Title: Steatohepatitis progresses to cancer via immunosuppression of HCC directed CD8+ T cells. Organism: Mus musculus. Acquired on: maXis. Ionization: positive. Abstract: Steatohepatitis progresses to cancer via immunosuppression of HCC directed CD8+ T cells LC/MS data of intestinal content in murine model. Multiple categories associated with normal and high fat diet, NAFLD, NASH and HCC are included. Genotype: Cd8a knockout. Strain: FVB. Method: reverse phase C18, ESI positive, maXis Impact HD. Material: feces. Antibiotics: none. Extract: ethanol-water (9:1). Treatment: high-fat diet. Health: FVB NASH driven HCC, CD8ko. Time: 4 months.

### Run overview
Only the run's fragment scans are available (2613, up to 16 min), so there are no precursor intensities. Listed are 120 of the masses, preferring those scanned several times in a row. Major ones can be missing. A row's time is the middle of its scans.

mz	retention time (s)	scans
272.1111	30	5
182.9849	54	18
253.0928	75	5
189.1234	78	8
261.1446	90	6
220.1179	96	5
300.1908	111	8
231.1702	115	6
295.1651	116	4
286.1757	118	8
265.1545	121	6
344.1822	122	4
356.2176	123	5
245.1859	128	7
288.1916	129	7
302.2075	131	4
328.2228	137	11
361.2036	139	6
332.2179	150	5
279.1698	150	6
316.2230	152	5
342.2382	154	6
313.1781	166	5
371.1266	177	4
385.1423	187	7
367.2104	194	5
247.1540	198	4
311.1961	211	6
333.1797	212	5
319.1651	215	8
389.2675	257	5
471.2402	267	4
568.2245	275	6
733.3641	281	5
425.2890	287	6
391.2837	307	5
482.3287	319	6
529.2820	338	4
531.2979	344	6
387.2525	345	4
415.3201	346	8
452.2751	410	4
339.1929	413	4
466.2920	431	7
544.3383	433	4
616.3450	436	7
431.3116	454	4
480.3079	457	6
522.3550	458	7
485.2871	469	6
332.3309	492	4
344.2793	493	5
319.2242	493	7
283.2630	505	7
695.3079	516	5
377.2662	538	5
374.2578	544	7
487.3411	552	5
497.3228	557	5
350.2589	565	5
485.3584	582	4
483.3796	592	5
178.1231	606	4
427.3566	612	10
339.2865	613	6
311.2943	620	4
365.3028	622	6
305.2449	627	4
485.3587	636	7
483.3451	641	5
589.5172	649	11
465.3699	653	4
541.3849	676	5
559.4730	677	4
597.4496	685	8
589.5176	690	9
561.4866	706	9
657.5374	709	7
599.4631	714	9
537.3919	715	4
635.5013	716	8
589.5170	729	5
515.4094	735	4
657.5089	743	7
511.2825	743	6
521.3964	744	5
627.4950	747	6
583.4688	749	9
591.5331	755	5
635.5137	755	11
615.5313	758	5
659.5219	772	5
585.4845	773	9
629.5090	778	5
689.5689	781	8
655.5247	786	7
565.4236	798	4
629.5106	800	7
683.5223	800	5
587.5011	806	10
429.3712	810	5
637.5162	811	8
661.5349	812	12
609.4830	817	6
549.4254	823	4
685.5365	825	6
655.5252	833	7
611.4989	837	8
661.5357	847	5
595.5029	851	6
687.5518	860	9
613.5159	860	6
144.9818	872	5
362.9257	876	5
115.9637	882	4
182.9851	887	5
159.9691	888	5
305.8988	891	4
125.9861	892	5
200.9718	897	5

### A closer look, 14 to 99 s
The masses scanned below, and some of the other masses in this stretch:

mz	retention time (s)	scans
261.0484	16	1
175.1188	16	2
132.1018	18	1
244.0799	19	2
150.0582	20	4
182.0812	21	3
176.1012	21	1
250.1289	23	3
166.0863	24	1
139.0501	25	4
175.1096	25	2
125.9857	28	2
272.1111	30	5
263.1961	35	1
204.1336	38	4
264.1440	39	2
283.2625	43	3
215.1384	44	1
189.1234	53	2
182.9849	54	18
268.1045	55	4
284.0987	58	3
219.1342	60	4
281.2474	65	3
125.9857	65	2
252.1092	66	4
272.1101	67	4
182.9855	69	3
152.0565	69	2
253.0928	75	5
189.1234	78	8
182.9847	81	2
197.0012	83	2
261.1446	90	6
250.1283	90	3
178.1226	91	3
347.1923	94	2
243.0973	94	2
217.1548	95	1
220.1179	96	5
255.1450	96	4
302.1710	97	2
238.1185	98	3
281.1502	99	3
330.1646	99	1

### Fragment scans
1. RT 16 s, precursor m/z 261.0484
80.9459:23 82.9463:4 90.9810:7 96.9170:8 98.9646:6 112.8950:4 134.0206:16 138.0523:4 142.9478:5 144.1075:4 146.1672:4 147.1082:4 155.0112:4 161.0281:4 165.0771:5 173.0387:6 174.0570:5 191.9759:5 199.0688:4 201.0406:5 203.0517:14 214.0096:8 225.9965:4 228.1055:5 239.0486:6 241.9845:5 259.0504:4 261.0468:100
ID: Formula: undetermined. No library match.

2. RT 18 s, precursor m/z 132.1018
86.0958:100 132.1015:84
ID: Likely formula C6H13NO2 ([M+H]+, ion C6H14NO2+). Confidence 0.99. Likely class: Carboxylic acids and derivatives.
Assigned peaks: m/z 132.1015 C6H14NO2+ precursor | m/z 86.0958 C5H12N+
Ranked candidates for C6H13NO2 [M+H]+: 2-(propylamino)propanoic acid, CCCNC(C)C(=O)O (5%) | Leucine, CC(C)CC(N)C(=O)O (5%) | not listed (90%)

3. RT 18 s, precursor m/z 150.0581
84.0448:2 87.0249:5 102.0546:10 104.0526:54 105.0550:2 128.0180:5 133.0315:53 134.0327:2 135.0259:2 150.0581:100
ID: Best structure, with high confidence: Methionine, CSCCC(N)C(=O)O (C5H11NO2S, [M+H]+). Confidence 0.91. Likely class: Carboxylic acids and derivatives.
Assigned peaks: m/z 150.0581 C5H12NO2S+ precursor | m/z 133.0315 C5H9O2S+ | m/z 104.0526 C4H10NS+ | m/z 102.0546 C4H8NO2+
Ranked candidates for C5H11NO2S [M+H]+: Methionine, CSCCC(N)C(=O)O (91%) | not listed (9%)

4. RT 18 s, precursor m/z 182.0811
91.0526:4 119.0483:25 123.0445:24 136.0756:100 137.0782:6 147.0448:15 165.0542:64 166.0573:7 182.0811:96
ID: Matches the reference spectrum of Tyrosine. Formula C9H11NO3, ion [M+H]+, structure C(=O)(O)C(N)Cc1ccc(O)cc1. Class: Organic acids and derivatives / Carboxylic acids and derivatives.
Assigned peaks: m/z 182.0811 C9H12NO3+ precursor | m/z 165.0542 C9H9O3+ | m/z 147.0448 C9H7O2+ | m/z 136.0756 C8H10NO+ | m/z 123.0445 C7H7O2+ | m/z 119.0483 C8H7O+

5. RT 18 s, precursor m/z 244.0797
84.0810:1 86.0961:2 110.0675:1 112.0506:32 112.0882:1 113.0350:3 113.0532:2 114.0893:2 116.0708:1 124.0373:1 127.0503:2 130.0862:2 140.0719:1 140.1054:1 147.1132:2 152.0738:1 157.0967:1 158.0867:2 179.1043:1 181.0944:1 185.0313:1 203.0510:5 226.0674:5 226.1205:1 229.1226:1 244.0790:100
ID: Composition C8H15NNaO6+; not identified further. A better scan would help confirm this.

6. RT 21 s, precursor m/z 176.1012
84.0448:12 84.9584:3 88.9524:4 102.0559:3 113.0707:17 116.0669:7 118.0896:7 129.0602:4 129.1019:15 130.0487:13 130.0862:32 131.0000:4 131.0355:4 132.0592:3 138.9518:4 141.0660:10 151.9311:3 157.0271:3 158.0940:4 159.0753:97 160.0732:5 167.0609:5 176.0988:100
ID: Neutral losses: NH3 to 159.0753. Fragments with one fitting formula: 130.0862 C6H12NO2+, 129.1019 C6H13N2O+, 113.0707 C5H9N2O+. Formula: undetermined. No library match.

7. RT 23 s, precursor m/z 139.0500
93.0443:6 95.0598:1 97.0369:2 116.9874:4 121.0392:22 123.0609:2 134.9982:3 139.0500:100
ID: Likely Urocanic acid, O=C(O)C=Cc1cnc[nH]1 (C6H6N2O2, [M+H]+). Confidence 0.78. Likely class: Azoles.
Assigned peaks: m/z 139.0500 C6H7N2O2+ precursor | m/z 121.0392 C6H5N2O+ | m/z 95.0598 C5H7N2+ | m/z 93.0443 C5H5N2+
Ranked candidates for C6H6N2O2 [M+H]+: Urocanic acid, O=C(O)C=Cc1cnc[nH]1 (78%) | not listed (22%)

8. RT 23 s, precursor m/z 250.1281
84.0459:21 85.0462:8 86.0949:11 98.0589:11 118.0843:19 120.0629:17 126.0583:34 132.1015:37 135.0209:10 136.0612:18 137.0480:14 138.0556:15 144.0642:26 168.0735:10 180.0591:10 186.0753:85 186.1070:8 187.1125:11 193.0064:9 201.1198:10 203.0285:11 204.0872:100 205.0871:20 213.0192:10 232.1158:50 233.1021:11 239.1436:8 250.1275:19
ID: Composition C10H20NO6+; not identified further. Confidence 0.92.
Assigned peaks: m/z 250.1275 C10H20NO6+ precursor | m/z 233.1021 C10H17O6+ | m/z 204.0872 C8H14NO5+ | m/z 186.0753 C8H12NO4+ | m/z 138.0556 C7H8NO2+ | m/z 137.0480 C7H7NO2+• | m/z 136.0612 C4H10NO4+ | m/z 132.1015 C6H14NO2+
Ranked candidates for C10H19NO6 [M+H]+: CCOC1OC(CO)C(O)C(O)C1NC(C)=O (14%) | COC1OC(CO)C(O)C(OC)C1NC(C)=O (12%) | not listed (74%)

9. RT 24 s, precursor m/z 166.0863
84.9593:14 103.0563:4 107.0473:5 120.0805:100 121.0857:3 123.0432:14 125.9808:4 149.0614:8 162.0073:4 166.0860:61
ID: Tentatively Phenylalanine, NC(Cc1ccccc1)C(=O)O (C9H11NO2, [M+H]+). A better scan would help confirm this. Confidence 0.60.
Assigned peaks: m/z 166.0860 C9H12NO2+ precursor | m/z 123.0432 C7H7O2+ | m/z 120.0805 C8H10N+
Ranked candidates for C9H11NO2 [M+H]+: Phenylalanine, NC(Cc1ccccc1)C(=O)O (60%) | not listed (40%)

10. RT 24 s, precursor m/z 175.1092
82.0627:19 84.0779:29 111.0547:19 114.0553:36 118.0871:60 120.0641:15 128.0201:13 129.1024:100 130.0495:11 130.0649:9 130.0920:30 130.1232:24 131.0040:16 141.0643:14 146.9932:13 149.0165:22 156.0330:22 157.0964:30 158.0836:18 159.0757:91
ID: Neutral losses: NH3 to 158.0836. Fragments with one fitting formula: 130.0649 C9H8N+, 130.0495 C5H8NO3+, 129.1024 C6H13N2O+, 114.0553 C5H8NO2+. Formula: undetermined. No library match.

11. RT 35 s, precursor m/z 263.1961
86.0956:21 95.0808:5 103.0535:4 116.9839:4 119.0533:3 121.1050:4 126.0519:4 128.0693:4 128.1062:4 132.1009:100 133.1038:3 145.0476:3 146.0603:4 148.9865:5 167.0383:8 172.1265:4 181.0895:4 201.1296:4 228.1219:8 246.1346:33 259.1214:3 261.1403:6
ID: Composition C12H27N2O4+; not identified further. A better scan would help confirm this. Confidence 0.98.
Assigned peaks: m/z 132.1009 C6H14NO2+ | m/z 103.0535 C8H7+ | m/z 86.0956 C5H12N+

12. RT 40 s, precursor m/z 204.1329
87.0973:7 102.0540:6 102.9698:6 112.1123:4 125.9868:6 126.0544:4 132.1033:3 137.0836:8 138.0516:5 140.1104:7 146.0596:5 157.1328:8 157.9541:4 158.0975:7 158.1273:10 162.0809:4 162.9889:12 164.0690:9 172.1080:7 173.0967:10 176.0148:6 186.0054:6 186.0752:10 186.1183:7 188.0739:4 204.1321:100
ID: Neutral losses: CH4O to 172.1080, CH2O2 to 158.1273. Fragments with one fitting formula: 172.1080 C7H14N3O2+. Formula: undetermined. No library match.

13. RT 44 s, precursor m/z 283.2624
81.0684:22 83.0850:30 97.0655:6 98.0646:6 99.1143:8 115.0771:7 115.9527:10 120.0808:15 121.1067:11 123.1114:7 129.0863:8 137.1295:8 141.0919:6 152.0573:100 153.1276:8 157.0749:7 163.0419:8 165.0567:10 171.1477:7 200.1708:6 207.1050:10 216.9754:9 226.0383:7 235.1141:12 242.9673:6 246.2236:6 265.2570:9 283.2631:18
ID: Fragments with one fitting formula: 153.1276 C10H17O+, 83.0850 C6H11+. Formula: undetermined. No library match.

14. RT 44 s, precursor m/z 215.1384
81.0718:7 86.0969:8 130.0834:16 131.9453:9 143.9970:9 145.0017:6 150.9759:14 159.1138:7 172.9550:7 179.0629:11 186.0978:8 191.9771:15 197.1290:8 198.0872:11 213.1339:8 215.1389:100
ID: Tentative composition C10H19N2O3+. A better scan would help confirm this.

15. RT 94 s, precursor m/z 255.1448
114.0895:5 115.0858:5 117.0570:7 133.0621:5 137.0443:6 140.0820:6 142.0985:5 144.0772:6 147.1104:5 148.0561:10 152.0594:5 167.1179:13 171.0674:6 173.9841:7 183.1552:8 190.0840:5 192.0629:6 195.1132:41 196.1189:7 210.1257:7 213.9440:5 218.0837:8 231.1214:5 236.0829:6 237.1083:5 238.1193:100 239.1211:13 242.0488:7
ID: Tentative composition C11H19N4O3+. Confidence 0.75.
Assigned peaks: m/z 238.1193 C11H16N3O3+ | m/z 195.1132 C10H15N2O2+ | m/z 167.1179 C9H15N2O+ | m/z 144.0772 C5H10N3O2+ | m/z 140.0820 C6H10N3O+ | m/z 115.0858 C5H11N2O+

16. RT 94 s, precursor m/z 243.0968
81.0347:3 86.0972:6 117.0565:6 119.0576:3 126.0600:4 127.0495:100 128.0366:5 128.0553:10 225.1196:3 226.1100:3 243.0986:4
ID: Likely Thymidine, Cc1cn(C2CC(O)C(CO)O2)c(=O)[nH]c1=O (C10H14N2O5, [M+H]+). Confidence 0.79. Likely class: Pyrimidine nucleosides.
Assigned peaks: m/z 243.0986 C10H15N2O5+ precursor | m/z 127.0495 C5H7N2O2+ (*n1cc(C)c(=O)[nH]c1=O) | m/z 86.0972 C5H12N+
Ranked candidates for C10H14N2O5 [M+H]+: Thymidine, Cc1cn(C2CC(O)C(CO)O2)c(=O)[nH]c1=O (79%) | CC=C1C(=O)NC(=O)N1C1CC(O)C(CO)O1 (4%) | not listed (17%)

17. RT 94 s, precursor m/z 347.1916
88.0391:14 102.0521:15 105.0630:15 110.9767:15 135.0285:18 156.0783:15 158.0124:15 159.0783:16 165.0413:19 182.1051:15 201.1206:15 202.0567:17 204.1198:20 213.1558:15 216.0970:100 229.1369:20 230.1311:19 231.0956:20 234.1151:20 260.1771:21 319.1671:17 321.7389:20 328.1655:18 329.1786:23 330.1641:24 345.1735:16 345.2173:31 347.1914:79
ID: Tentative composition C14H27N4O6+. A better scan would help confirm this.

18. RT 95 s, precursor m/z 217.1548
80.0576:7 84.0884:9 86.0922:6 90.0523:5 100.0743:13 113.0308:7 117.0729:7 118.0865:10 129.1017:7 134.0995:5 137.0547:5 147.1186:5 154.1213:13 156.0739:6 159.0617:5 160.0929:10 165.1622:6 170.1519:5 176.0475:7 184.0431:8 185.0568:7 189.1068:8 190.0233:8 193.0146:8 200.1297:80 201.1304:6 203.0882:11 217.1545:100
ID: Composition C10H21N2O3+; not identified further. A better scan would help confirm this.

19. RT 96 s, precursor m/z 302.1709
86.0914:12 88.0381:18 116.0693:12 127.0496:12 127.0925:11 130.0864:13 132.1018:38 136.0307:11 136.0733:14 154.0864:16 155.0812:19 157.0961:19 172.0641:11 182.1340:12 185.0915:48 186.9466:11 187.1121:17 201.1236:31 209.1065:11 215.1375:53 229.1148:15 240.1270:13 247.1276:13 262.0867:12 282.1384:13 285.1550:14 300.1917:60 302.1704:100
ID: Tentative composition C13H24N3O5+. A better scan would help confirm this.

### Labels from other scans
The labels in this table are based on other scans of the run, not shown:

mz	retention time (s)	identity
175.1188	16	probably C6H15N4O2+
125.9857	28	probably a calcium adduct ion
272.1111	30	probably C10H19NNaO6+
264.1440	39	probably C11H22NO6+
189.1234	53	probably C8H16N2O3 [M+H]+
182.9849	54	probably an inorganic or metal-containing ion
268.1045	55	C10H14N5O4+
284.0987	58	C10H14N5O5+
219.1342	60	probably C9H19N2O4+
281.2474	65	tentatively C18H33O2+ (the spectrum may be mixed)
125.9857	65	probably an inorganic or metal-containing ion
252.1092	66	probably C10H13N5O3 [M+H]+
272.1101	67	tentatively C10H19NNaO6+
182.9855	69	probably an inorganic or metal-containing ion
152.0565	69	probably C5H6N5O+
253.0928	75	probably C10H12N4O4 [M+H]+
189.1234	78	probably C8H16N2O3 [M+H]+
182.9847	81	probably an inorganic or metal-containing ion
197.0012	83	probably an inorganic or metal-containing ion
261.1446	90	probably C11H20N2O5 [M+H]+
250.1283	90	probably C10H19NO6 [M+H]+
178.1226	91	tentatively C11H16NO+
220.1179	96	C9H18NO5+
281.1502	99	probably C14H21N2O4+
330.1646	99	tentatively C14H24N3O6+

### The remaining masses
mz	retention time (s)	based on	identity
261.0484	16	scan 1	not assigned
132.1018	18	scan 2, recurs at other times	probably C6H13NO2 [M+H]+ (perhaps background, or a peak's tail)
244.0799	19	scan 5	probably C8H15NNaO6+
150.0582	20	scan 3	Methionine, C5H11NO2S [M+H]+
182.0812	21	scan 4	putatively Tyrosine, C9H11NO3 [M+H]+
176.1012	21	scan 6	not assigned
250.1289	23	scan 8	C10H20NO6+
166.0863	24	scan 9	tentatively Phenylalanine, C9H11NO2 [M+H]+
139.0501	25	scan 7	likely Urocanic acid, C6H6N2O2 [M+H]+
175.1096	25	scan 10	not assigned
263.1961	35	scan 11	probably C12H27N2O4+
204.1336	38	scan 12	not assigned
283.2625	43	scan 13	not assigned
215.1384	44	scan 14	tentatively C10H19N2O3+
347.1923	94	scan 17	tentatively C14H27N4O6+
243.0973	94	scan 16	likely Thymidine, C10H14N2O5 [M+H]+
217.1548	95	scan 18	probably C10H21N2O3+
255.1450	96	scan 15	tentatively C11H19N4O3+
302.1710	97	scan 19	tentatively C13H24N3O5+
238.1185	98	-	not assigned